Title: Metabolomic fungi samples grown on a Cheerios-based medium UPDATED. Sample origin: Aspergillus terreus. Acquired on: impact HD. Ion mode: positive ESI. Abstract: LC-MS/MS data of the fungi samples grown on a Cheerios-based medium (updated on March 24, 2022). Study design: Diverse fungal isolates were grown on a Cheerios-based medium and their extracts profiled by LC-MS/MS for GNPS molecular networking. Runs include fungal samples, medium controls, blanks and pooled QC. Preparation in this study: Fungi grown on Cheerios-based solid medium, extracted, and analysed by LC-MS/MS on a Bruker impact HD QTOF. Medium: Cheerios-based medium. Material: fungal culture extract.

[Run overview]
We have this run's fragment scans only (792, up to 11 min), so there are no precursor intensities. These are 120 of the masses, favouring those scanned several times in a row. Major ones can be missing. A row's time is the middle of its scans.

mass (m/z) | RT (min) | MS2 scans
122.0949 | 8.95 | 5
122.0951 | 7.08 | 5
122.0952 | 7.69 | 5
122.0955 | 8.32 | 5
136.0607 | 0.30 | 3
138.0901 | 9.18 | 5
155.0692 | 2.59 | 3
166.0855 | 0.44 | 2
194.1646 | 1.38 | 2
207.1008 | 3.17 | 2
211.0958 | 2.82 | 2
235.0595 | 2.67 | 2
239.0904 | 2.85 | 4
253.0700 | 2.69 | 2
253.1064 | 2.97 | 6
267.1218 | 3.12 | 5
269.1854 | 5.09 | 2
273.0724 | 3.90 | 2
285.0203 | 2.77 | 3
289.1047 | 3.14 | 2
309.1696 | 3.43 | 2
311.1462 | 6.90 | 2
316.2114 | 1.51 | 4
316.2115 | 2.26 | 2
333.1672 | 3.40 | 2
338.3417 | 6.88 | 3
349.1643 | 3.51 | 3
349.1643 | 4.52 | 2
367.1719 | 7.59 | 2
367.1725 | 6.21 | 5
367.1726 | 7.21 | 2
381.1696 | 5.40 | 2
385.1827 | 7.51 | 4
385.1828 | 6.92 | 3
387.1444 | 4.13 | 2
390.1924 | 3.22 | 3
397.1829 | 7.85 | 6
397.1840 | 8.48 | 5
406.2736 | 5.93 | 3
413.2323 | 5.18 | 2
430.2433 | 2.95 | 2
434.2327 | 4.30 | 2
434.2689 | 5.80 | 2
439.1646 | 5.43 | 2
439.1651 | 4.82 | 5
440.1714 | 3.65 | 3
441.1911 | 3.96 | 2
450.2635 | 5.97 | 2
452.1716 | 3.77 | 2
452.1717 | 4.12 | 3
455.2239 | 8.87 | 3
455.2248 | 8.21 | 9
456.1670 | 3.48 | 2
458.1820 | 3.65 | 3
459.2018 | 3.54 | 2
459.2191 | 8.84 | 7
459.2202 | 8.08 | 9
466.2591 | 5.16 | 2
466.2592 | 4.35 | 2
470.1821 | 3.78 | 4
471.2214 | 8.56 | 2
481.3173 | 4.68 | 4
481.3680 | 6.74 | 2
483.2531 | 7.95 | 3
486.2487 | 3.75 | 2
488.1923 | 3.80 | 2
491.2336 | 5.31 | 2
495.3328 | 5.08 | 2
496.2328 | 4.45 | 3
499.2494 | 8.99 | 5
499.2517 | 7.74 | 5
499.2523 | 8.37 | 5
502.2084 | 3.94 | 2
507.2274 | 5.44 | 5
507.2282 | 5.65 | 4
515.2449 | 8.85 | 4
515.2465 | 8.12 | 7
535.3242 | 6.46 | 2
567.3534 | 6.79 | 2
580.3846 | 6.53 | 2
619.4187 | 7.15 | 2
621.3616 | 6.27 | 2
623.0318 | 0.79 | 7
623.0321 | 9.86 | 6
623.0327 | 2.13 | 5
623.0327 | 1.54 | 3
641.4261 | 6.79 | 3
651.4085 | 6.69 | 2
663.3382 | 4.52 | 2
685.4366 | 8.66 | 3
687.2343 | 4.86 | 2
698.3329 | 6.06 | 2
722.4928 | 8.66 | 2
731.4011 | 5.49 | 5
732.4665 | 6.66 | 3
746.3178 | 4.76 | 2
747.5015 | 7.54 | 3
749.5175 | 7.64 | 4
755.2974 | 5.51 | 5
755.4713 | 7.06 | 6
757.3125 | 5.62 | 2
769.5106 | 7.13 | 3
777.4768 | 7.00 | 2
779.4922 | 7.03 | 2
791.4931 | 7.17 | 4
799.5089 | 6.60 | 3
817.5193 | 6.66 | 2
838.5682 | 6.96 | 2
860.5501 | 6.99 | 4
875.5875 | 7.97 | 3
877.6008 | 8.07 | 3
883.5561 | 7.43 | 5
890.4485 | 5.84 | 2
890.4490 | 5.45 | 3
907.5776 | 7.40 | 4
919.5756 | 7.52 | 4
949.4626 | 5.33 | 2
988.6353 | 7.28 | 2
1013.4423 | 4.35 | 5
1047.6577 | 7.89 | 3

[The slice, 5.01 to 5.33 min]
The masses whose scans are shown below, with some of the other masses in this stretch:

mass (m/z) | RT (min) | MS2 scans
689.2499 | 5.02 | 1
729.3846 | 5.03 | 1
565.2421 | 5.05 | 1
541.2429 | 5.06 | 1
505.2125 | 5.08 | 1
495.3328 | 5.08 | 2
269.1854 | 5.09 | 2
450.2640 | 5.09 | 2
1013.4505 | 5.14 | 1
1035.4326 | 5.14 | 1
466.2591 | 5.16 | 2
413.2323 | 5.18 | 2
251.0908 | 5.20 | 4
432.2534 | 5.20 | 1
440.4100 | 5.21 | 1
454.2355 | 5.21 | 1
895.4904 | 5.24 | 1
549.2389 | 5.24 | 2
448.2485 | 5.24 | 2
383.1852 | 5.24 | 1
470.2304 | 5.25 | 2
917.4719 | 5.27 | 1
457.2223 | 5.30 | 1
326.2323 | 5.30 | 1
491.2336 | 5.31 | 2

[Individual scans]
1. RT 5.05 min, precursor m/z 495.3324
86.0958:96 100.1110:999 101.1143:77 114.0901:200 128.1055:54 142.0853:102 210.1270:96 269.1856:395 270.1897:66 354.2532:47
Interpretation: Best ion formula, uncertain: C29H43N4O3+. Confidence 0.65.
Candidates for C29H42N4O3 [M+H]+, with the chance of each:
  31% CC(=O)NC(C(=O)N(C)C(CC(C)C)C(=O)NC=Cc1c(CC=C(C)C)[nH]c2ccccc12)C(C)C
  69% not listed
Assigned peaks:
  86.0958: C5H12N+
  100.1110: C6H14N+
  114.0901: C6H12NO+
  128.1055: C7H14NO+
  142.0853: C7H12NO2+
  210.1270: C15H16N+
  269.1856: C14H25N2O3+
  354.2532: C22H32N3O+ loss of C7H11NO2

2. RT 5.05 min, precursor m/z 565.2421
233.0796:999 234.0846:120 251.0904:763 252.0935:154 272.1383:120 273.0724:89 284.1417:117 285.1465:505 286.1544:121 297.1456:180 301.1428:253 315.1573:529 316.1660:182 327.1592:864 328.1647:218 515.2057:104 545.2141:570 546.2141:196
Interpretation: Best ion formula, uncertain: C32H37O9+. A better scan would help confirm this. Confidence 0.78.
Assigned peaks:
  233.0796: C13H13O4+
  251.0904: C13H15O5+
  272.1383: C17H20O3+•
  284.1417: C18H20O3+•
  285.1465: C18H21O3+
  286.1544: C18H22O3+•
  297.1456: C19H21O3+
  301.1428: C18H21O4+
  315.1573: C19H23O4+
  316.1660: C19H24O4+•
  327.1592: C20H23O4+
  515.2057: C31H31O7+

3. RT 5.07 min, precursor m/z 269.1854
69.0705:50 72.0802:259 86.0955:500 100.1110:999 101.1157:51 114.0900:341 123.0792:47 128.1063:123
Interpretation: Best ion formula, uncertain: C14H25N2O3+. Confidence 0.54.
Assigned peaks:
  69.0705: C5H9+
  72.0802: C4H10N+ loss of C10H15NO3
  86.0955: C5H12N+ loss of C9H13NO3
  100.1110: C6H14N+ loss of C8H11NO3
  114.0900: C6H12NO+ loss of C8H13NO2
  123.0792: C8H11O+ loss of C6H14N2O2
  128.1063: C7H14NO+ loss of C7H11NO2

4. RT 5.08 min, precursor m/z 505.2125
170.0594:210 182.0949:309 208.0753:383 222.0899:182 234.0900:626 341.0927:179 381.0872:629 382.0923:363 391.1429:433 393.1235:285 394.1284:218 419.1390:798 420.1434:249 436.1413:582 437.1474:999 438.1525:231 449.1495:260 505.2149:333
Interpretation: Losses from the precursor: C4H8 to 449.1495, C5H8 to 437.1474.

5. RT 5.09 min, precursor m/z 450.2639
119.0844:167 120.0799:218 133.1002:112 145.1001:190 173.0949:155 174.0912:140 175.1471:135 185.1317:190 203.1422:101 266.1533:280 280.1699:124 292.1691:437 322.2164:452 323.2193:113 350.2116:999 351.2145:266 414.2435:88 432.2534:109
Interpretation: Likely formula C28H35NO4 ([M+H]+, ion C28H36NO4+). Confidence 0.74.
Candidates for C28H35NO4 [M+H]+, with the chance of each:
  22% 7-deoxy-cytochalasin z7, CC1=CC2C=CCC(C)C(O)C(C)C=CC(=O)OC23C(=O)NC(Cc2ccccc2)C3C1C
  78% not listed
Assigned peaks:
  119.0844: C9H11+
  120.0799: C8H10N+
  133.1002: C10H13+
  145.1001: C11H13+
  173.0949: C12H13O+
  174.0912: C11H12NO+
  175.1471: C13H19+
  185.1317: C14H17+
  203.1422: C14H19O+
  266.1533: C18H20NO+ loss of C10H16O3
  280.1699: C19H22NO+ loss of C9H14O3
  292.1691: C20H22NO+ loss of C8H14O3
  322.2164: C22H28NO+ loss of C6H8O3
  350.2116: C23H28NO2+ loss of C5H8O2
  414.2435: C28H32NO2+ loss of 2 H2O
  432.2534: C28H34NO3+ loss of H2O

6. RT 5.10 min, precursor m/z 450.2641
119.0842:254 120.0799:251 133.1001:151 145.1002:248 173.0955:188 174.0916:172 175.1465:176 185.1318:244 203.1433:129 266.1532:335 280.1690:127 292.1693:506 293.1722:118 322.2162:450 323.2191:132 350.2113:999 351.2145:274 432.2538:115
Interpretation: Likely formula C28H35NO4 ([M+H]+, ion C28H36NO4+). Confidence 0.74.
Candidates for C28H35NO4 [M+H]+, with the chance of each:
  22% 7-deoxy-cytochalasin z7, CC1=CC2C=CCC(C)C(O)C(C)C=CC(=O)OC23C(=O)NC(Cc2ccccc2)C3C1C
  78% not listed
Assigned peaks:
  119.0842: C9H11+
  120.0799: C8H10N+
  133.1001: C10H13+
  145.1002: C11H13+
  173.0955: C12H13O+
  174.0916: C11H12NO+
  175.1465: C13H19+
  185.1318: C14H17+
  203.1433: C14H19O+
  266.1532: C18H20NO+ loss of C10H16O3
  280.1690: C19H22NO+ loss of C9H14O3
  292.1693: C20H22NO+ loss of C8H14O3
  322.2162: C22H28NO+ loss of C6H8O3
  350.2113: C23H28NO2+ loss of C5H8O2
  432.2538: C28H34NO3+ loss of H2O

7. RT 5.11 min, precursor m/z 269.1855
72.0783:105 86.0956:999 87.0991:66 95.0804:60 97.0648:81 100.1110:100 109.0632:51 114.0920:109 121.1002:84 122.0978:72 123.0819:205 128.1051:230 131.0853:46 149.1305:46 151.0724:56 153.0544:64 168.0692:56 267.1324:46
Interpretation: Low-mass fragments fit 114.0920 C6H12NO+, 100.1110 C6H14N+, 86.0956 C5H12N+. Possible markers: 86.0956 (leucine or isoleucine immonium). Ranked ion formulas (unconfirmed): C14H25N2O3+, score 0.25.

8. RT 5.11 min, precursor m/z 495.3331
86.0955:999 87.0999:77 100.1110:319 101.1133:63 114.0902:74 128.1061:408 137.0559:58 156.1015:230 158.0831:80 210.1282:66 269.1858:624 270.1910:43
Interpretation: Low-mass fragments fit 100.1110 C6H14N+, 86.0955 C5H12N+. Possible markers: 86.0955 (leucine or isoleucine immonium).

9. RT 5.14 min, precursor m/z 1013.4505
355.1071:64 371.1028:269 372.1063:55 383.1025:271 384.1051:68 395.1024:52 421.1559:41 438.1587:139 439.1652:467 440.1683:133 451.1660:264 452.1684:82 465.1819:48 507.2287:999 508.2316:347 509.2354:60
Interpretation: Best ion formula, uncertain: C64H61N4O8+. A better scan would help confirm this. Confidence 0.84.
Assigned peaks:
  355.1071: C22H15N2O3+
  438.1587: C30H20N3O+

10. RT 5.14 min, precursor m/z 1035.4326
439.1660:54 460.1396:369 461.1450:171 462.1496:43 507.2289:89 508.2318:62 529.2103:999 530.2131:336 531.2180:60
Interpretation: Best ion formula, uncertain: C64H60N4NaO8+. A better scan would help confirm this. Some main peaks are unassigned, so the spectrum may be mixed.

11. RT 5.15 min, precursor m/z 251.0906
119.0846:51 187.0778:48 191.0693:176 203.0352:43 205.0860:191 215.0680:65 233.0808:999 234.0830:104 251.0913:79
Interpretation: [M+H]+ of C13H14O5; probably Citrinin, CC1=C2C(=COC(C)C2C)C(=O)C(C(=O)O)=C1O or a near isomer. Confidence 0.85. Class: Benzopyrans.
Candidates for C13H14O5 [M+H]+, with the chance of each:
  49% Citrinin, CC1=C2C(=COC(C)C2C)C(=O)C(C(=O)O)=C1O
  51% not listed
Assigned peaks:
  119.0846: C9H11+ loss of C4H4O5
  191.0693: C11H11O3+ loss of C2H4O2
  205.0860: C12H13O3+ loss of CH2O2
  215.0680: C13H11O3+ loss of 2 H2O
  233.0808: C13H13O4+ loss of H2O
  251.0913: C13H15O5+ precursor

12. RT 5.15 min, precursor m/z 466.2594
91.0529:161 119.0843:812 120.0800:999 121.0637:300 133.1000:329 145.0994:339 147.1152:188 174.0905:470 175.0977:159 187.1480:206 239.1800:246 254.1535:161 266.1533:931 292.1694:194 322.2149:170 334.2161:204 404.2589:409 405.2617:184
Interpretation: Likely formula C28H35NO5 ([M+H]+, ion C28H36NO5+). Confidence 0.88.
Assigned peaks:
  91.0529: C7H7+
  119.0843: C9H11+
  120.0800: C8H10N+
  121.0637: C8H9O+
  133.1000: C10H13+
  145.0994: C11H13+
  147.1152: C11H15+
  174.0905: C11H12NO+
  175.0977: C11H13NO+•
  187.1480: C14H19+
  239.1800: C18H23+
  254.1535: C17H20NO+
  266.1533: C18H20NO+
  292.1694: C20H22NO+ loss of C8H14O4
  322.2149: C22H28NO+ loss of C6H8O4
  334.2161: C23H28NO+ loss of C5H8O4
  404.2589: C27H34NO2+ loss of CH2O3

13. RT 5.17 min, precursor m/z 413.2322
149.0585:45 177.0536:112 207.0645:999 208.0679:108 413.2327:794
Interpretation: Likely formula C25H32O5 ([M+H]+, ion C25H33O5+). Confidence 0.71.
Candidates for C25H32O5 [M+H]+, with the chance of each:
  39% Austalide K, COc1c2c(c(C)c3c1C(=O)OC3)OC1(C)CCC3C(C)(C)C(=O)CCC3(C)C1C2
  61% not listed
Assigned peaks:
  149.0585: C9H9O2+
  177.0536: C10H9O3+
  207.0645: C11H11O4+
  413.2327: C25H33O5+ precursor

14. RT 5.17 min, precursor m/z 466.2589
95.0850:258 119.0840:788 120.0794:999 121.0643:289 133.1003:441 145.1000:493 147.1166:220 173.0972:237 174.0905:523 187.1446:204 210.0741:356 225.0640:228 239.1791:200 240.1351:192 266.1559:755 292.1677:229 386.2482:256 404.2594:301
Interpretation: Likely formula C28H35NO5 ([M+H]+, ion C28H36NO5+). Confidence 0.86.
Assigned peaks:
  95.0850: C7H11+
  119.0840: C9H11+
  120.0794: C8H10N+
  121.0643: C8H9O+
  133.1003: C10H13+
  145.1000: C11H13+
  147.1166: C11H15+
  174.0905: C11H12NO+
  210.0741: C10H12NO4+
  225.0640: C10H11NO5+•
  239.1791: C18H23+
  240.1351: C13H20O4+•
  292.1677: C20H22NO+ loss of C8H14O4
  386.2482: C27H32NO+ loss of CH4O4
  404.2594: C27H34NO2+ loss of CH2O3

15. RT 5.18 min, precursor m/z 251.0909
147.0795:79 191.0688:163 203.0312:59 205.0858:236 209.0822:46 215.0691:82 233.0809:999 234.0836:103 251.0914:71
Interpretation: [M+H]+ of C13H14O5; probably Citrinin, CC1=C2C(=COC(C)C2C)C(=O)C(C(=O)O)=C1O or a near isomer. Confidence 0.84. Class: Benzopyrans.
Candidates for C13H14O5 [M+H]+, with the chance of each:
  49% Citrinin, CC1=C2C(=COC(C)C2C)C(=O)C(C(=O)O)=C1O
  51% not listed
Assigned peaks:
  147.0795: C10H11O+ loss of C3H4O4
  191.0688: C11H11O3+ loss of C2H4O2
  205.0858: C12H13O3+ loss of CH2O2
  215.0691: C13H11O3+ loss of 2 H2O
  233.0809: C13H13O4+ loss of H2O
  251.0914: C13H15O5+ precursor

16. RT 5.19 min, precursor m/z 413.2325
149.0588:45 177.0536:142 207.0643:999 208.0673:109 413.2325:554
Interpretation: Likely formula C25H32O5 ([M+H]+, ion C25H33O5+). Confidence 0.71.
Candidates for C25H32O5 [M+H]+, with the chance of each:
  39% Austalide K, COc1c2c(c(C)c3c1C(=O)OC3)OC1(C)CCC3C(C)(C)C(=O)CCC3(C)C1C2
  61% not listed
Assigned peaks:
  149.0588: C9H9O2+
  177.0536: C10H9O3+
  207.0643: C11H11O4+
  413.2325: C25H33O5+ precursor

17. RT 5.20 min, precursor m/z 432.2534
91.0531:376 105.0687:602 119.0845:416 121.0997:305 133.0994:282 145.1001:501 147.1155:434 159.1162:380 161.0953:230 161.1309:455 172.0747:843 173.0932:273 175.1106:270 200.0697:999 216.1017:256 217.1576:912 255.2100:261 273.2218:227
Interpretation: The ion is C28H34NO3+. Confidence 0.99.
Assigned peaks:
  91.0531: C7H7+
  105.0687: C8H9+
  119.0845: C9H11+
  121.0997: C9H13+
  133.0994: C10H13+
  145.1001: C11H13+
  147.1155: C11H15+
  159.1162: C12H15+
  161.0953: C11H13O+
  161.1309: C12H17+
  172.0747: C11H10NO+
  175.1106: C12H15O+
  200.0697: C12H10NO2+
  216.1017: C13H14NO2+
  217.1576: C15H21O+
  255.2100: C19H27+ loss of C9H7NO3
  273.2218: C19H29O+ loss of C9H5NO2

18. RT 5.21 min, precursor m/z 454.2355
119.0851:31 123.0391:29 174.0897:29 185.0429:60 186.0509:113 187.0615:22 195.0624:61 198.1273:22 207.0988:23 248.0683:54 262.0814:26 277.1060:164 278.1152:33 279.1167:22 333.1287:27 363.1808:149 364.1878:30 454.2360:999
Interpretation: The ion is C28H33NNaO3+. Another ion of the same compound would help confirm this. Confidence 0.96.
Assigned peaks:
  119.0851: C9H11+
  174.0897: C11H12NO+
  185.0429: C9H8NNaO2+•
  186.0509: C9H9NNaO2+
  187.0615: C11H9NO2+•
  198.1273: C14H16N+
  207.0988: C10H16NaO3+
  262.0814: C15H13NNaO2+ loss of C13H20O
  277.1060: C16H16NNaO2+•
  454.2360: C28H33NNaO3+ precursor

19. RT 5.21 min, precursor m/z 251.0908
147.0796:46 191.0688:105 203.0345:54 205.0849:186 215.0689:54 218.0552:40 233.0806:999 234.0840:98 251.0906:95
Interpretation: The ion is C13H15O5+. Confidence 1.00. Class: Benzopyrans.
Assigned peaks:
  147.0796: C10H11O+ loss of C3H4O4
  191.0688: C11H11O3+ loss of C2H4O2
  203.0345: C11H7O4+
  205.0849: C12H13O3+ loss of CH2O2
  215.0689: C13H11O3+ loss of 2 H2O
  233.0806: C13H13O4+ loss of H2O
  251.0906: C13H15O5+ precursor

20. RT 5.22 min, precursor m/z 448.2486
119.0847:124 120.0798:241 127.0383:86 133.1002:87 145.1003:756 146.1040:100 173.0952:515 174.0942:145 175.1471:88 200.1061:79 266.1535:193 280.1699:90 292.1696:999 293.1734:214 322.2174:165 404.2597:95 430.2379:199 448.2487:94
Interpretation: The ion is C28H34NO4+. Confidence 1.00.
Assigned peaks:
  119.0847: C9H11+
  120.0798: C8H10N+
  127.0383: C6H7O3+
  133.1002: C10H13+
  145.1003: C11H13+
  173.0952: C12H13O+
  175.1471: C13H19+
  200.1061: C13H14NO+
  266.1535: C18H20NO+ loss of C10H14O3
  280.1699: C19H22NO+ loss of C9H12O3
  292.1696: C20H22NO+ loss of C8H12O3
  322.2174: C22H28NO+ loss of C6H6O3
  404.2597: C27H34NO2+ loss of CO2
  430.2379: C28H32NO3+ loss of H2O
  448.2487: C28H34NO4+ precursor

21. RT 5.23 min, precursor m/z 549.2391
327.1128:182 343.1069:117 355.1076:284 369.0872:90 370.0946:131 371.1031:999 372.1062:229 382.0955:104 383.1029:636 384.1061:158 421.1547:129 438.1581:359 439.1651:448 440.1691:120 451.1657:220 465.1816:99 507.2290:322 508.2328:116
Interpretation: Best ion formula, uncertain: C34H33N2O5+. Another ion of the same compound would help confirm this. Confidence 0.77.
Assigned peaks:
  327.1128: C21H15N2O2+
  343.1069: C21H15N2O3+
  369.0872: C22H13N2O4+ loss of C12H20O
  382.0955: C23H14N2O4+•
  383.1029: C23H15N2O4+ loss of C11H18O
  507.2290: C32H31N2O4+ loss of C2H2O

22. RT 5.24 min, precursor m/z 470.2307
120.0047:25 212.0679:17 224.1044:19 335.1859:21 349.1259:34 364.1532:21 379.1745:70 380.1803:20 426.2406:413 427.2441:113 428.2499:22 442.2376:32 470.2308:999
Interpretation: The ion is C28H33NNaO4+. Another ion of the same compound would help confirm this. Confidence 0.98.
Assigned peaks:
  120.0047: C4H3NNaO2+
  212.0679: C11H11NNaO2+
  426.2406: C27H33NNaO2+ loss of CO2
  470.2308: C28H33NNaO4+ precursor

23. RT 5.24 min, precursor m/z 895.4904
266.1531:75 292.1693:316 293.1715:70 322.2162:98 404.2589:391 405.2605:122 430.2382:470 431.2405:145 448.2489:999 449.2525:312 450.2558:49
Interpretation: Best ion formula, uncertain: C56H67N2O8+. Another ion of the same compound would help confirm this. Confidence 0.89.
Assigned peaks:
  266.1531: C18H20NO+
  292.1693: C20H22NO+
  322.2162: C22H28NO+
  404.2589: C27H34NO2+

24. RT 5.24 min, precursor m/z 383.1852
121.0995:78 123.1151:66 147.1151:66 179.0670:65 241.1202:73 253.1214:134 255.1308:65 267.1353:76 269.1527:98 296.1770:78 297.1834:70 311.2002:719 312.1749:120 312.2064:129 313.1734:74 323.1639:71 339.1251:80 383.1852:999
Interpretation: Best ion formula, uncertain: C23H27O5+. Confidence 0.59.
Assigned peaks:
  121.0995: C9H13+
  123.1151: C9H15+
  147.1151: C11H15+
  241.1202: C16H17O2+ loss of C7H10O3
  253.1214: C17H17O2+ loss of C6H10O3
  267.1353: C18H19O2+ loss of C5H8O3
  269.1527: C18H21O2+ loss of C5H6O3
  296.1770: C20H24O2+•
  297.1834: C20H25O2+ loss of C3H2O3
  311.2002: C21H27O2+ loss of C2O3
  323.1639: C21H23O3+ loss of C2H4O2
  383.1852: C23H27O5+ precursor

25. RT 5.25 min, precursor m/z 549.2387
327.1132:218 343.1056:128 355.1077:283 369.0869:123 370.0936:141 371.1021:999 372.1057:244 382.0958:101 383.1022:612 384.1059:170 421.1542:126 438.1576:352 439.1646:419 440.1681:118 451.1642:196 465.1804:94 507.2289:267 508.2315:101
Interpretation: Best ion formula, uncertain: C34H33N2O5+. Another ion of the same compound would help confirm this. Confidence 0.71.
Assigned peaks:
  343.1056: C21H15N2O3+
  369.0869: C22H13N2O4+ loss of C12H20O
  370.0936: C22H14N2O4+•
  382.0958: C23H14N2O4+•
  383.1022: C23H15N2O4+ loss of C11H18O
  507.2289: C32H31N2O4+ loss of C2H2O

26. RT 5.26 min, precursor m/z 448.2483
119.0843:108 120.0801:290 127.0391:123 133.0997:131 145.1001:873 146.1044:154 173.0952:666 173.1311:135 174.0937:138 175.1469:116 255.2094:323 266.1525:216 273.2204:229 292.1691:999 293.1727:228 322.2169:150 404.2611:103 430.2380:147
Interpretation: The ion is C28H34NO4+. Confidence 1.00.
Assigned peaks:
  119.0843: C9H11+
  120.0801: C8H10N+
  127.0391: C6H7O3+
  133.0997: C10H13+
  145.1001: C11H13+
  173.0952: C12H13O+
  173.1311: C13H17+
  175.1469: C13H19+
  255.2094: C19H27+ loss of C9H7NO4
  266.1525: C18H20NO+ loss of C10H14O3
  273.2204: C19H29O+ loss of C9H5NO3
  292.1691: C20H22NO+ loss of C8H12O3
  322.2169: C22H28NO+ loss of C6H6O3
  430.2380: C28H32NO3+ loss of H2O

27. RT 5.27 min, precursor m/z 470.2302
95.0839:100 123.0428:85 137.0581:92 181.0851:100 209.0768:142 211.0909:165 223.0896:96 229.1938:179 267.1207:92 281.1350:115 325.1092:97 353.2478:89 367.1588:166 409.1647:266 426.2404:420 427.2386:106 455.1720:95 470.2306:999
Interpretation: The ion is C28H33NNaO4+. Another ion of the same compound would help confirm this. Confidence 0.98.
Assigned peaks:
  123.0428: C7H7O2+
  137.0581: C8H9O2+
  181.0851: C10H13O3+
  209.0768: C9H14NaO4+
  229.1938: C17H25+
  267.1207: C15H18NNaO2+•
  426.2404: C27H33NNaO2+ loss of CO2
  470.2306: C28H33NNaO4+ precursor

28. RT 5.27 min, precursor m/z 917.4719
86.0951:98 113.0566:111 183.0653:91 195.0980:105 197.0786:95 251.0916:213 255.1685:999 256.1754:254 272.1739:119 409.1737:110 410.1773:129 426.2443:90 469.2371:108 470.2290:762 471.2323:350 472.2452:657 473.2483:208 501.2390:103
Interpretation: The ion is C56H66N2NaO8+. Another ion of the same compound would help confirm this. Confidence 0.96.
Assigned peaks:
  86.0951: C5H12N+
  113.0566: C4H10NaO2+
  183.0653: C9H11O4+
  251.0916: C13H15O5+
  469.2371: C31H33O4+

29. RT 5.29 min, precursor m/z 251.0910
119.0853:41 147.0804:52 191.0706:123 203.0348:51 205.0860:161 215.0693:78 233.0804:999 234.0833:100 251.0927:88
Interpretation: The ion is C13H15O5+. Confidence 1.00. Class: Benzopyrans.
Assigned peaks:
  119.0853: C9H11+ loss of C4H4O5
  147.0804: C10H11O+ loss of C3H4O4
  191.0706: C11H11O3+ loss of C2H4O2
  205.0860: C12H13O3+ loss of CH2O2
  215.0693: C13H11O3+ loss of 2 H2O
  233.0804: C13H13O4+ loss of H2O
  251.0927: C13H15O5+ precursor

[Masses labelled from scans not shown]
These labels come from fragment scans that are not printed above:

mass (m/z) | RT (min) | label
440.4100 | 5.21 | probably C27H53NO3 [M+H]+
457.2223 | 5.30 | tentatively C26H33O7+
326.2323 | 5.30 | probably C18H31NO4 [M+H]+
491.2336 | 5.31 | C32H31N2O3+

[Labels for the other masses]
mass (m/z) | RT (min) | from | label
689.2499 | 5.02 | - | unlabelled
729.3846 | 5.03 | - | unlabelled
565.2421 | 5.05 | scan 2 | tentatively C32H37O9+
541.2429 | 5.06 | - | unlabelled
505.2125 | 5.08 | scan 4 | unlabelled
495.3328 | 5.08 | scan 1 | tentatively C29H43N4O3+
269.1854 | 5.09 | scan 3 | tentatively C14H25N2O3+
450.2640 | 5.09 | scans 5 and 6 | probably C28H35NO4 [M+H]+
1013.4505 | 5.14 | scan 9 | tentatively C64H61N4O8+
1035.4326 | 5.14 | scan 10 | tentatively C64H60N4NaO8+ (the spectrum may be mixed)
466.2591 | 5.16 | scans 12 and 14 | probably C28H35NO5 [M+H]+
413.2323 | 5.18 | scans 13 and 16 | probably C25H32O5 [M+H]+
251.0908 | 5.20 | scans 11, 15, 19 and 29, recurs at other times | likely Citrinin or an isomer, C13H14O5 [M+H]+ (perhaps background, or a peak's tail)
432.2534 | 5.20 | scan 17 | C28H34NO3+
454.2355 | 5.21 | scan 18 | probably C28H33NNaO3+
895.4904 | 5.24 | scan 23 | tentatively C56H67N2O8+
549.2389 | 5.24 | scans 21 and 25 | tentatively C34H33N2O5+
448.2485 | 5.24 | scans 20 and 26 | C28H34NO4+
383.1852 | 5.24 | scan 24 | tentatively C23H27O5+
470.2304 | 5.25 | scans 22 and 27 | probably C28H33NNaO4+
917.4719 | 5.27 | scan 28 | probably C56H66N2NaO8+